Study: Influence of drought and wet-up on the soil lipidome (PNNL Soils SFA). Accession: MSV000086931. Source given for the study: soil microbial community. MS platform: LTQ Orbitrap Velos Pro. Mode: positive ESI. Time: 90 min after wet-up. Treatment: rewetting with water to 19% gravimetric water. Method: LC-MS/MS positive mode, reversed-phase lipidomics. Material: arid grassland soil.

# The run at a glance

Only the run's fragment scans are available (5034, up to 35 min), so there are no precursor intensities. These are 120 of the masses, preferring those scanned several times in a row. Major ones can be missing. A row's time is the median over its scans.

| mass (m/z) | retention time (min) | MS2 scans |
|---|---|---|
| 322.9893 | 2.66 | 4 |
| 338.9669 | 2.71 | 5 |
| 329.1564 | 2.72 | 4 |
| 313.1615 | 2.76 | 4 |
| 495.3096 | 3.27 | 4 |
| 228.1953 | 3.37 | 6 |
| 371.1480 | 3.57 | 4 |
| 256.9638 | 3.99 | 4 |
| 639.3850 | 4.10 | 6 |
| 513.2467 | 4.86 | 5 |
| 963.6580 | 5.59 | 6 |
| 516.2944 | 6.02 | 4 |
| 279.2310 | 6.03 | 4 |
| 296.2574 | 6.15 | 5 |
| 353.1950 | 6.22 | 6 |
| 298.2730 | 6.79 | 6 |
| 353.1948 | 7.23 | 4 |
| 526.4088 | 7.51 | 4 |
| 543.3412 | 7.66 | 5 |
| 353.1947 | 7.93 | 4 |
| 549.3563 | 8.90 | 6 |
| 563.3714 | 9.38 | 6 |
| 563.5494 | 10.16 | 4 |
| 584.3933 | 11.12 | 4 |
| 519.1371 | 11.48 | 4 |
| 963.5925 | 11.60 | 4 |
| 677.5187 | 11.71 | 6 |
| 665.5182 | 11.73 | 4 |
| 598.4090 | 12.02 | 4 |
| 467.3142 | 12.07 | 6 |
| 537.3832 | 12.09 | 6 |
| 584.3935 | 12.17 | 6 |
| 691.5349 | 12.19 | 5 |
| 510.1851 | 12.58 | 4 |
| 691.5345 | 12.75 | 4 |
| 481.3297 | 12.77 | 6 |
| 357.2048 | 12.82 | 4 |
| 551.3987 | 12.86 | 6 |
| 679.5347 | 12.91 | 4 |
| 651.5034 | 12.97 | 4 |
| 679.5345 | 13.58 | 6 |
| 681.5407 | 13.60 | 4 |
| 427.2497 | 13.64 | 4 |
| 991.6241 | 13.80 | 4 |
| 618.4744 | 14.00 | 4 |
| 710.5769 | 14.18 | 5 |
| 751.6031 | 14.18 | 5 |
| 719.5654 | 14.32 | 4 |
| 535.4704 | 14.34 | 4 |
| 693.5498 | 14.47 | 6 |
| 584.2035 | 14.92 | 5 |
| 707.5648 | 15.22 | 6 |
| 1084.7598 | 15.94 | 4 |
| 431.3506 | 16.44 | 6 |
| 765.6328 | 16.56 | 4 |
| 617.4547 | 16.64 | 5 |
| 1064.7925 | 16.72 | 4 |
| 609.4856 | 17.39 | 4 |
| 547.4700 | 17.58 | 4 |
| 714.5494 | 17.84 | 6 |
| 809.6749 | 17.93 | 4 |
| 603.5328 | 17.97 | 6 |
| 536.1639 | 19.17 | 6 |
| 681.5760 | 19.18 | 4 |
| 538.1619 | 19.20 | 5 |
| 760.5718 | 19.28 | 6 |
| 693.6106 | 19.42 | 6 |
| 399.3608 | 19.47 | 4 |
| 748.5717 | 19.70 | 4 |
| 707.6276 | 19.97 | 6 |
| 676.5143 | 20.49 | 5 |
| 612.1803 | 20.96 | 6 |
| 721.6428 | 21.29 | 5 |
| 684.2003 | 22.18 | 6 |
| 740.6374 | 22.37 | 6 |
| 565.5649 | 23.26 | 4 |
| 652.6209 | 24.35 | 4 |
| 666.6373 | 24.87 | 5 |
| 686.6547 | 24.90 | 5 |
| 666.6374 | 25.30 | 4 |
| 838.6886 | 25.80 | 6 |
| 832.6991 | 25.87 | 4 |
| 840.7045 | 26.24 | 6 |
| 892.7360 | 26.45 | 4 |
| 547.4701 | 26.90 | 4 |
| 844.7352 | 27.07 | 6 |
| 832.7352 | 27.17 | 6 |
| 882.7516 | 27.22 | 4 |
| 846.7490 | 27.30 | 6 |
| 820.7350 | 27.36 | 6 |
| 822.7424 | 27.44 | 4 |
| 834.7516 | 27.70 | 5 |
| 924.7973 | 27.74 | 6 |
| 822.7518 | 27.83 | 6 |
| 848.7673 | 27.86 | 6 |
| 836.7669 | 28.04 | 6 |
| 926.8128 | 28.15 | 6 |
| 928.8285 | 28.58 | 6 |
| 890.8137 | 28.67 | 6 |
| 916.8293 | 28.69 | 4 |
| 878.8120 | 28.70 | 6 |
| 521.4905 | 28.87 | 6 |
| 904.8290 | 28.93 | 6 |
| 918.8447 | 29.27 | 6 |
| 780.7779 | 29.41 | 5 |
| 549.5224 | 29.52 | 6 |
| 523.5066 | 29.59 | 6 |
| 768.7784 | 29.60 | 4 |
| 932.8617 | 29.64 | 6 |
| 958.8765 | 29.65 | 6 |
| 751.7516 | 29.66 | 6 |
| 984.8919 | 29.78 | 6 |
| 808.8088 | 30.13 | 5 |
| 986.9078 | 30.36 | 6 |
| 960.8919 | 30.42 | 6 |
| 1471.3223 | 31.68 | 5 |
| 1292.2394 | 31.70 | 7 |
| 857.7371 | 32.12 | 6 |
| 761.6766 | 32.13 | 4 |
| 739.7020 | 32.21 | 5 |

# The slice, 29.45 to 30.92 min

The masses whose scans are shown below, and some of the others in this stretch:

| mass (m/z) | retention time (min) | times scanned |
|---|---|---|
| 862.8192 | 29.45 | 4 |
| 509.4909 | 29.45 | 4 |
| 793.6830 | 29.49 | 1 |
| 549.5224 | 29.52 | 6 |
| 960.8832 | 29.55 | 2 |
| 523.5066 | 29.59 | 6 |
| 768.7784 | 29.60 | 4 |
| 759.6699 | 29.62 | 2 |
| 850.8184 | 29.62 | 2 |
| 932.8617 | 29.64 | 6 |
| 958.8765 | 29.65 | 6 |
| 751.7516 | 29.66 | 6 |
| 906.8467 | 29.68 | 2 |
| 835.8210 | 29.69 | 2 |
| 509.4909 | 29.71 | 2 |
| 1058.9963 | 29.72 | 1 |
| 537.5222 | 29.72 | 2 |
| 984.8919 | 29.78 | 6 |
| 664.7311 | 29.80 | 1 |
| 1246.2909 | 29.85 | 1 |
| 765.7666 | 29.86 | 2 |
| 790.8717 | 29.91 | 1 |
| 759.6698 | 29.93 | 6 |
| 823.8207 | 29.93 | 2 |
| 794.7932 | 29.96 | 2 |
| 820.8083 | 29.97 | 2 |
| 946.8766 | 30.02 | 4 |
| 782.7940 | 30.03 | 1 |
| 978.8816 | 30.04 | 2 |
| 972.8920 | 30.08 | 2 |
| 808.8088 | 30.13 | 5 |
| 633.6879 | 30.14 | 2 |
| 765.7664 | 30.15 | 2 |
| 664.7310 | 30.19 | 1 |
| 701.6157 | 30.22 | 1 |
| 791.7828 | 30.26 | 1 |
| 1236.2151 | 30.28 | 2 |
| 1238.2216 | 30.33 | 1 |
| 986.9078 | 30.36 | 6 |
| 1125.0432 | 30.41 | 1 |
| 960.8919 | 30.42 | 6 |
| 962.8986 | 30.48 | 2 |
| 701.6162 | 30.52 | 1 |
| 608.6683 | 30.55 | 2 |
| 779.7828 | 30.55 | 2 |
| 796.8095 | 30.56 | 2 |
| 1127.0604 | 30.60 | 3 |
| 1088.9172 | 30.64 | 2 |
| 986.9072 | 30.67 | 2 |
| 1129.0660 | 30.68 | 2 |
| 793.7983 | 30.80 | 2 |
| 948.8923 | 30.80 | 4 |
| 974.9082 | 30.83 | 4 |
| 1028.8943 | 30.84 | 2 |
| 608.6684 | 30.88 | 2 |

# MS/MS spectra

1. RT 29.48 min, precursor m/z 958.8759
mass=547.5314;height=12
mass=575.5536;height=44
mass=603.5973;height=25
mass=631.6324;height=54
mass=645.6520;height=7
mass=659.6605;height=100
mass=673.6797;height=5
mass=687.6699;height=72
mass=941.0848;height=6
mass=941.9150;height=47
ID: Tentative composition C61H116NO6+.

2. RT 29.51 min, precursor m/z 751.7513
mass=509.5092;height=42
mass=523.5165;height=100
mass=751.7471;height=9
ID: Tentative composition C49H99O4+. This scan alone may not settle the call. Some main peaks are unassigned, so the spectrum may be mixed.

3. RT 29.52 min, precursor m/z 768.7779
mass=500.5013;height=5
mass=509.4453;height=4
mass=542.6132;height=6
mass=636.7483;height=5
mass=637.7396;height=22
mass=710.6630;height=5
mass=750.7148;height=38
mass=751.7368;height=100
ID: Tentative composition C49H102NO4+. Another ion of the same compound would help confirm this.

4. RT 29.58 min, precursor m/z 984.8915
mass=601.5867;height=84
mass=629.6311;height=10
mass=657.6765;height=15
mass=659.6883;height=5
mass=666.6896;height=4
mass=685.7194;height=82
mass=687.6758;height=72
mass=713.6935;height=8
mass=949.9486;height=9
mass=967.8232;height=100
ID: Tentative composition C63H118NO6+.

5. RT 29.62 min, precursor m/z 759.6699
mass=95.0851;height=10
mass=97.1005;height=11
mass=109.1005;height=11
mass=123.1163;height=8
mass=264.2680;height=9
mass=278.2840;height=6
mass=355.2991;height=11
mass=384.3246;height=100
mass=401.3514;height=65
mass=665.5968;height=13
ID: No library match. Formula: undetermined. Low-mass fragments fit 123.1163 C9H15+, 109.1005 C8H13+, 97.1005 C7H13+, 95.0851 C7H11+.

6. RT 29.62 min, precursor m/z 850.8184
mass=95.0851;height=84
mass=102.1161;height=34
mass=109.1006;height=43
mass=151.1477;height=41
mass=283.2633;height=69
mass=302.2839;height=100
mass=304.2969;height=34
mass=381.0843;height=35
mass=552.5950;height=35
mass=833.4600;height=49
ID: Tentative composition C54H108NO5+.

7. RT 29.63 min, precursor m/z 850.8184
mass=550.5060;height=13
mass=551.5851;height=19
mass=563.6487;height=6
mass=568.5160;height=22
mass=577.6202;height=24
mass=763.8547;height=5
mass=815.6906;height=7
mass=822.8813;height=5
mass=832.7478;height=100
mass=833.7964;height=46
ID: Tentative composition C54H108NO5+. This scan alone may not settle the call.

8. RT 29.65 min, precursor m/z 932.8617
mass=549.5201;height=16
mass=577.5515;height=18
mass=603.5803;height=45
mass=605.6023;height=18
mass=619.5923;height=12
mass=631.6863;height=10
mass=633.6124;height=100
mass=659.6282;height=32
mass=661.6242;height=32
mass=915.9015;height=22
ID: Tentative composition C59H114NO6+.

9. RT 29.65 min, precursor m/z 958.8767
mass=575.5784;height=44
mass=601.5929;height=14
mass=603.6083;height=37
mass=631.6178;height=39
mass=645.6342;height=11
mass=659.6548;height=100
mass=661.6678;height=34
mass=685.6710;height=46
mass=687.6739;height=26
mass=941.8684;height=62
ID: Tentative composition C61H116NO6+.

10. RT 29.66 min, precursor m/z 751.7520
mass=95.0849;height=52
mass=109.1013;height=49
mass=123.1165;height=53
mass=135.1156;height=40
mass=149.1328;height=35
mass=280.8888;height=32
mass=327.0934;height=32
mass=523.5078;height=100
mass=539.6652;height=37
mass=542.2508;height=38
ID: Tentative composition C49H99O4+. (p = 0.71)

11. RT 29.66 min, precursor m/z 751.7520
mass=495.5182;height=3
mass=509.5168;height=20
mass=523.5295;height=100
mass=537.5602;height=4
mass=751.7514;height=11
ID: Tentative composition C49H99O4+. This scan alone may not settle the call. Some main peaks are unassigned, so the spectrum may be mixed.

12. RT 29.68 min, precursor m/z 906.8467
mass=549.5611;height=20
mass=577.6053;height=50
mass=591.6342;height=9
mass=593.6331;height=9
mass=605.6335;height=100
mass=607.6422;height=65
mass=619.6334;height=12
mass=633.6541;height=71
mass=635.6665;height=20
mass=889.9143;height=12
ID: Ion formula C57H112NO6+; adduct and structure open. This scan alone may not settle the call.

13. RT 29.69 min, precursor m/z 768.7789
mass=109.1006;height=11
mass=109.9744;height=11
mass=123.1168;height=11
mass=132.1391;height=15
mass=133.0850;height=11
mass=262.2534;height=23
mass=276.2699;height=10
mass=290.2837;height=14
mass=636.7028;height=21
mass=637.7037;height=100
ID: Tentative composition C49H102NO4+. Another ion of the same compound would help confirm this.

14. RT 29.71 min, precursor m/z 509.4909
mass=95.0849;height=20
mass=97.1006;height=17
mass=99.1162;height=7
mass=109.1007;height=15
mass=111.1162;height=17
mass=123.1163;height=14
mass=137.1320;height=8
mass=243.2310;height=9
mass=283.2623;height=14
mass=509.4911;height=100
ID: Tentative composition C33H65O3+. (p = 0.66)

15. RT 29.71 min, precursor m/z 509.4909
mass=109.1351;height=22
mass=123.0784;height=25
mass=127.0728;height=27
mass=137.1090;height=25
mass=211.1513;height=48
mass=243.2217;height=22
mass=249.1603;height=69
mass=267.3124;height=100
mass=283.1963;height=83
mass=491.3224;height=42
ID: Tentative composition C33H65O3+. Possibly formed in the source. Some main peaks are unassigned, so the spectrum may be mixed.

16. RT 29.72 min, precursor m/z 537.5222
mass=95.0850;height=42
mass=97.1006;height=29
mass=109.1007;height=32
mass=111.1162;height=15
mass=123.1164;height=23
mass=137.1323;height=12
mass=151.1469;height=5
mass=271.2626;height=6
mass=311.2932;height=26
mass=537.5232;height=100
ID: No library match. Candidate ion formulas, none certain: C35H69O3+ 0.86. If right, neutral C35H68O3, [M+H]+. Low-mass fragments fit 123.1164 C9H15+, 111.1162 C8H15+, 109.1007 C8H13+, 97.1006 C7H13+, 95.0850 C7H11+.

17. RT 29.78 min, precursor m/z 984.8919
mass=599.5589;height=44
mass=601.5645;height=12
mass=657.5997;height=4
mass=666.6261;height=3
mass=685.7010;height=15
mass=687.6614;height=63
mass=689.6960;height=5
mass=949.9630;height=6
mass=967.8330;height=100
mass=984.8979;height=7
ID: Tentative composition C63H118NO6+.

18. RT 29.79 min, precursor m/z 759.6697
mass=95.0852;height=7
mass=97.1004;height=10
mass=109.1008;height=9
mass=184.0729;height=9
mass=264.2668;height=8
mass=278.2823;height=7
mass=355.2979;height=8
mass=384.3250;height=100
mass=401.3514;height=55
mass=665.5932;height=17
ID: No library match. Formula: undetermined. Low-mass fragments fit 109.1008 C8H13+, 97.1004 C7H13+, 95.0852 C7H11+.

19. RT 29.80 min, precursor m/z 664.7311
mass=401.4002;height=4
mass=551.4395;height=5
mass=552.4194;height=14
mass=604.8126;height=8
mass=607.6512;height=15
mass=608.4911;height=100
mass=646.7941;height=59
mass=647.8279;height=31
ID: Reads as inorganic or metal-containing ion. This scan alone may not settle the call. (p = 0.78)

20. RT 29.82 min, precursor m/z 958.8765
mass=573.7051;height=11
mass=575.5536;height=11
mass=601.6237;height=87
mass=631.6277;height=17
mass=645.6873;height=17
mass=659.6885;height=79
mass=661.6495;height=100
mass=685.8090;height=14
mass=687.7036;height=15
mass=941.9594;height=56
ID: Tentative composition C61H116NO6+.

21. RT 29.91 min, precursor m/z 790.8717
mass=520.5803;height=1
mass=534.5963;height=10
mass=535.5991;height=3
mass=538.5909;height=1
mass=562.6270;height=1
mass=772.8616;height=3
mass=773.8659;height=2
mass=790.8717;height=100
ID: Tentatively N,N-dioctadecyloctadecan-1-amine oxide, CCCCCCCCCCCCCCCCCC[N+]([O-])(CCCCCCCCCCCCCCCCCC)CCCCCCCCCCCCCCCCCC or a related isomer (C54H111NO, [M+H]+). (p = 0.60)

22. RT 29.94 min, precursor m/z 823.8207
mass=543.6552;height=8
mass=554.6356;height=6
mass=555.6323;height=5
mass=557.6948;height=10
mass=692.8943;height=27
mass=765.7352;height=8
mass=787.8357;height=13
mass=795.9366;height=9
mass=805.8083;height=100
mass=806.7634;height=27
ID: Tentative composition C52H107N2O4+. (p = 0.78)

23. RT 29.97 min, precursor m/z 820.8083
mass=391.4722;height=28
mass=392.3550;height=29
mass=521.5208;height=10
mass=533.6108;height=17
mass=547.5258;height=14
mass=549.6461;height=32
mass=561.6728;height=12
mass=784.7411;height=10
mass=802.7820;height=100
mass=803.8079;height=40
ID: Ion formula C53H106NO4+; adduct and structure open. This scan alone may not settle the call.

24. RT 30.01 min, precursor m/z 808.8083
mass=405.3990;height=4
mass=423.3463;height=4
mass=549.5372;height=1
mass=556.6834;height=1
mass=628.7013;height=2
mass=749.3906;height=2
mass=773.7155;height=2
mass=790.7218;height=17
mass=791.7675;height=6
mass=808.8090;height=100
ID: Tentative composition C52H106NO4+. This scan alone may not settle the call.

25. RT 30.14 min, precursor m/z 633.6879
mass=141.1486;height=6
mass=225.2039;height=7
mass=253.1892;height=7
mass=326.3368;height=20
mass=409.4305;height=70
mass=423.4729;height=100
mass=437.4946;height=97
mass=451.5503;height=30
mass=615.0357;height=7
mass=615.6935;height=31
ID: Tentative composition C44H89O+. This scan alone may not settle the call. Some main peaks are unassigned, so the spectrum may be mixed.

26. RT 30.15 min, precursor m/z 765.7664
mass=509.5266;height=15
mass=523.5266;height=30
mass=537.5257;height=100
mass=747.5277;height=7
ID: Tentative composition C50H101O4+. This scan alone may not settle the call.

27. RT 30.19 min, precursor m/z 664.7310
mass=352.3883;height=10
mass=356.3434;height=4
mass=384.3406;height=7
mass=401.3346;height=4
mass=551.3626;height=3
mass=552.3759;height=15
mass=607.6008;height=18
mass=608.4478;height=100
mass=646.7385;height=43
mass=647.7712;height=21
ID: Reads as inorganic or metal-containing ion. This scan alone may not settle the call. (p = 0.78)

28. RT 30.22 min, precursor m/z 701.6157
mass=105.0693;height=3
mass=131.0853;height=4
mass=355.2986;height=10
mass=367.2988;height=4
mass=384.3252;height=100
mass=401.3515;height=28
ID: Tentatively CCCCCCC(O)CCCCCCCCCCC(=O)NCc1cccc(CNC(=O)CCCCCCCCCCC(O)CCCCCC)c1 or a related isomer (C44H80N2O4, [M+H]+). (p = 0.53) Likely class: Fatty Acyls.

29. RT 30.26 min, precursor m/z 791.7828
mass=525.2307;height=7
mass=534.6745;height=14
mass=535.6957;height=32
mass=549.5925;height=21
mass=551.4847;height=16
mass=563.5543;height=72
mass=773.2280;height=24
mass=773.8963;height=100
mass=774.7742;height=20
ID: Tentative composition C52H103O4+. Another ion of the same compound would help confirm this.

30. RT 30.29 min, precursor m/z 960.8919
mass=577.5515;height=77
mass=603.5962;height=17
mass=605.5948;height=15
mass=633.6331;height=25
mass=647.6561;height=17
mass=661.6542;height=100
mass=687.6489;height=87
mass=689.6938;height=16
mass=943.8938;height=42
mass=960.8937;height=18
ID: Tentative composition C61H118NO6+. (p = 0.74)

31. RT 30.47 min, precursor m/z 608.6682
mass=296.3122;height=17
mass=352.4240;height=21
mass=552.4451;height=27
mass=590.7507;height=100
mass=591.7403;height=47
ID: Reads as inorganic or metal-containing ion. (p = 0.80)

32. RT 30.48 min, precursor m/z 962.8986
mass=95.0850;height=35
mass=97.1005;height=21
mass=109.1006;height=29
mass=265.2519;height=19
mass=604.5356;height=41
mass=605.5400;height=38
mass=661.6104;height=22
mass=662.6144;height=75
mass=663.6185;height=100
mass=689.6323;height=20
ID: Tentative composition C61H118NO6+. The selected precursor is its M+2 isotope peak.

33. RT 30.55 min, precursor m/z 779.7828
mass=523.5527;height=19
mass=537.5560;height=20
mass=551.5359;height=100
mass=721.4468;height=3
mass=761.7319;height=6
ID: Tentative composition C51H103O4+. This scan alone may not settle the call. (p = 0.69)

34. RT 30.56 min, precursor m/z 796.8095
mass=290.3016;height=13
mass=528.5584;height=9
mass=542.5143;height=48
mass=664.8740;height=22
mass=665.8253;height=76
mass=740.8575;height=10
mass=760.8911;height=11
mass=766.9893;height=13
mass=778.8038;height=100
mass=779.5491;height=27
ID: Tentative composition C51H106NO4+. Another ion of the same compound would help confirm this.

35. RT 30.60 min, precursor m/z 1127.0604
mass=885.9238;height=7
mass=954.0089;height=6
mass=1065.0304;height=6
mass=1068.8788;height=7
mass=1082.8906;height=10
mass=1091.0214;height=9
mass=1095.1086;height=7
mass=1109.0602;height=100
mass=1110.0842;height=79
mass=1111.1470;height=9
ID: Tentative composition C73H140NO6+. This scan alone may not settle the call.

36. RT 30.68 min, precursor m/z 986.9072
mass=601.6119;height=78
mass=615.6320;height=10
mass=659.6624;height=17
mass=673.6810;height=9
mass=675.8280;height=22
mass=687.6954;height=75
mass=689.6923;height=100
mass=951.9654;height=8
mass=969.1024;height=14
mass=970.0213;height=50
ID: Tentative composition C63H120NO6+.

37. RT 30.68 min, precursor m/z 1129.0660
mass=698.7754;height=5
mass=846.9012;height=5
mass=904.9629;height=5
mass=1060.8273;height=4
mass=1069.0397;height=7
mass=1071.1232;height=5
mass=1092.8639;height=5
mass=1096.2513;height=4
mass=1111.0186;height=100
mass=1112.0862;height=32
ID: Tentative composition C73H140NO6+. The selected precursor is its M+2 isotope peak.

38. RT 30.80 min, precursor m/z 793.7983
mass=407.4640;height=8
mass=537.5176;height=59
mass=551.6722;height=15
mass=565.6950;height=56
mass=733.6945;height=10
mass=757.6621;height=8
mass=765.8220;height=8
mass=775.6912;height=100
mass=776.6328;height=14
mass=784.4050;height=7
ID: Tentative composition C52H105O4+. This scan alone may not settle the call.

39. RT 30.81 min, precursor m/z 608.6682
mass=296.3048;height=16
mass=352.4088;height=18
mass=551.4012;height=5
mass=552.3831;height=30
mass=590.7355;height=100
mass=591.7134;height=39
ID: Reads as inorganic or metal-containing ion. (p = 0.80)

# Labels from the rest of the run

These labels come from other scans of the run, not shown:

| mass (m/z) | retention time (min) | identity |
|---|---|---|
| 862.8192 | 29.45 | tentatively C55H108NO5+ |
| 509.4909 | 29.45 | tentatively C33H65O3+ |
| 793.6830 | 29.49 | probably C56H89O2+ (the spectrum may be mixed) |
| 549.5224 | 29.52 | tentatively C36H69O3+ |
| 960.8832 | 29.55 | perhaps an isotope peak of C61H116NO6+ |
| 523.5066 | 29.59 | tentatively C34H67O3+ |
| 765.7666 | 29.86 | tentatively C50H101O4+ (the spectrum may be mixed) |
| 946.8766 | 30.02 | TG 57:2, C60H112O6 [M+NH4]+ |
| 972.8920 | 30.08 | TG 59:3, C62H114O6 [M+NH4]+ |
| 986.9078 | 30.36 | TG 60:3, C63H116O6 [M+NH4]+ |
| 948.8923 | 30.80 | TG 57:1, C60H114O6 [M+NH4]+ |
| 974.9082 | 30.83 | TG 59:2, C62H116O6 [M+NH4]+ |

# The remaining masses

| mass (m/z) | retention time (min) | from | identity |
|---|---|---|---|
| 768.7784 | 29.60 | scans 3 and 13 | tentatively C49H102NO4+ |
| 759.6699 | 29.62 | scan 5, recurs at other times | unknown (perhaps background, or a peak's tail) |
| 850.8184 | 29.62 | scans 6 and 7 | tentatively C54H108NO5+ |
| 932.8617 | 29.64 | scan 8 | tentatively C59H114NO6+ |
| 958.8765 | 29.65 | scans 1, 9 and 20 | tentatively C61H116NO6+ |
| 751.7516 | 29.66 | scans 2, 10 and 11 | tentatively C49H99O4+ (the spectrum may be mixed) |
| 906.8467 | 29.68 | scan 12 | probably C57H112NO6+ |
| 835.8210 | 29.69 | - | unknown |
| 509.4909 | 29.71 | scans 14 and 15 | tentatively C33H65O3+ |
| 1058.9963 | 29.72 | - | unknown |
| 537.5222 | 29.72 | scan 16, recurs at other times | unknown (perhaps background, or a peak's tail) |
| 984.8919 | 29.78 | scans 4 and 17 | tentatively C63H118NO6+ |
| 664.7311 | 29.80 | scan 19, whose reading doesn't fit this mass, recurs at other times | unknown (perhaps background, or a peak's tail) |
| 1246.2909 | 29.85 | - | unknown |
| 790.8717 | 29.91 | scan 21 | tentatively N,N-dioctadecyloctadecan-1-amine oxide or an isomer, C54H111NO [M+H]+, usually a lab contaminant |
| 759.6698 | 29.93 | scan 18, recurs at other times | unknown (perhaps background, or a peak's tail) |
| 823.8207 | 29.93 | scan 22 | tentatively C52H107N2O4+ |
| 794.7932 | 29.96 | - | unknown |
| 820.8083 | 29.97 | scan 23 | probably C53H106NO4+ |
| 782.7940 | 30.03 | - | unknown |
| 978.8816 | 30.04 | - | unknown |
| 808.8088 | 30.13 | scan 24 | tentatively C52H106NO4+ |
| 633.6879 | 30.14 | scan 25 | tentatively C44H89O+ (the spectrum may be mixed) |
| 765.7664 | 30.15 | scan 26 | tentatively C50H101O4+ |
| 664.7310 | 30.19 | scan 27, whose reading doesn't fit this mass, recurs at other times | unknown (perhaps background, or a peak's tail) |
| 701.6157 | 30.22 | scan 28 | tentatively CCCCCCC(O)CCCCCCCCCCC(=O)NCc1cccc(CNC(=O)CCCCCCCCCCC(O)CCCCCC)c1 or an isomer, C44H80N2O4 [M+H]+, usually a lab contaminant |
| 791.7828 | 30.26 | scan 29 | tentatively C52H103O4+ |
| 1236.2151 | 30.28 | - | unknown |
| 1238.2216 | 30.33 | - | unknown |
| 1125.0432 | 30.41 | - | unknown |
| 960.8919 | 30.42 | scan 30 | tentatively C61H118NO6+ |
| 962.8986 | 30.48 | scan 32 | perhaps an isotope peak of C61H118NO6+ |
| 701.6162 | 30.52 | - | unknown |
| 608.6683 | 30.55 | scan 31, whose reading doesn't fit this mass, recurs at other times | unknown (perhaps background, or a peak's tail) |
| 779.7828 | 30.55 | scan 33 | tentatively C51H103O4+ |
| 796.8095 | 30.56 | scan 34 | tentatively C51H106NO4+ |
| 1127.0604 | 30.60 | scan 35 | tentatively C73H140NO6+ |
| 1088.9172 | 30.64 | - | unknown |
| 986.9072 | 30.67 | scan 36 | tentatively C63H120NO6+ |
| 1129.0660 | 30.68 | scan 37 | perhaps an isotope peak of C73H140NO6+ |
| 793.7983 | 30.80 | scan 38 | tentatively C52H105O4+ |
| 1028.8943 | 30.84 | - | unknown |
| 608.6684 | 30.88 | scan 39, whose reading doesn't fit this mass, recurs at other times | unknown (perhaps background, or a peak's tail) |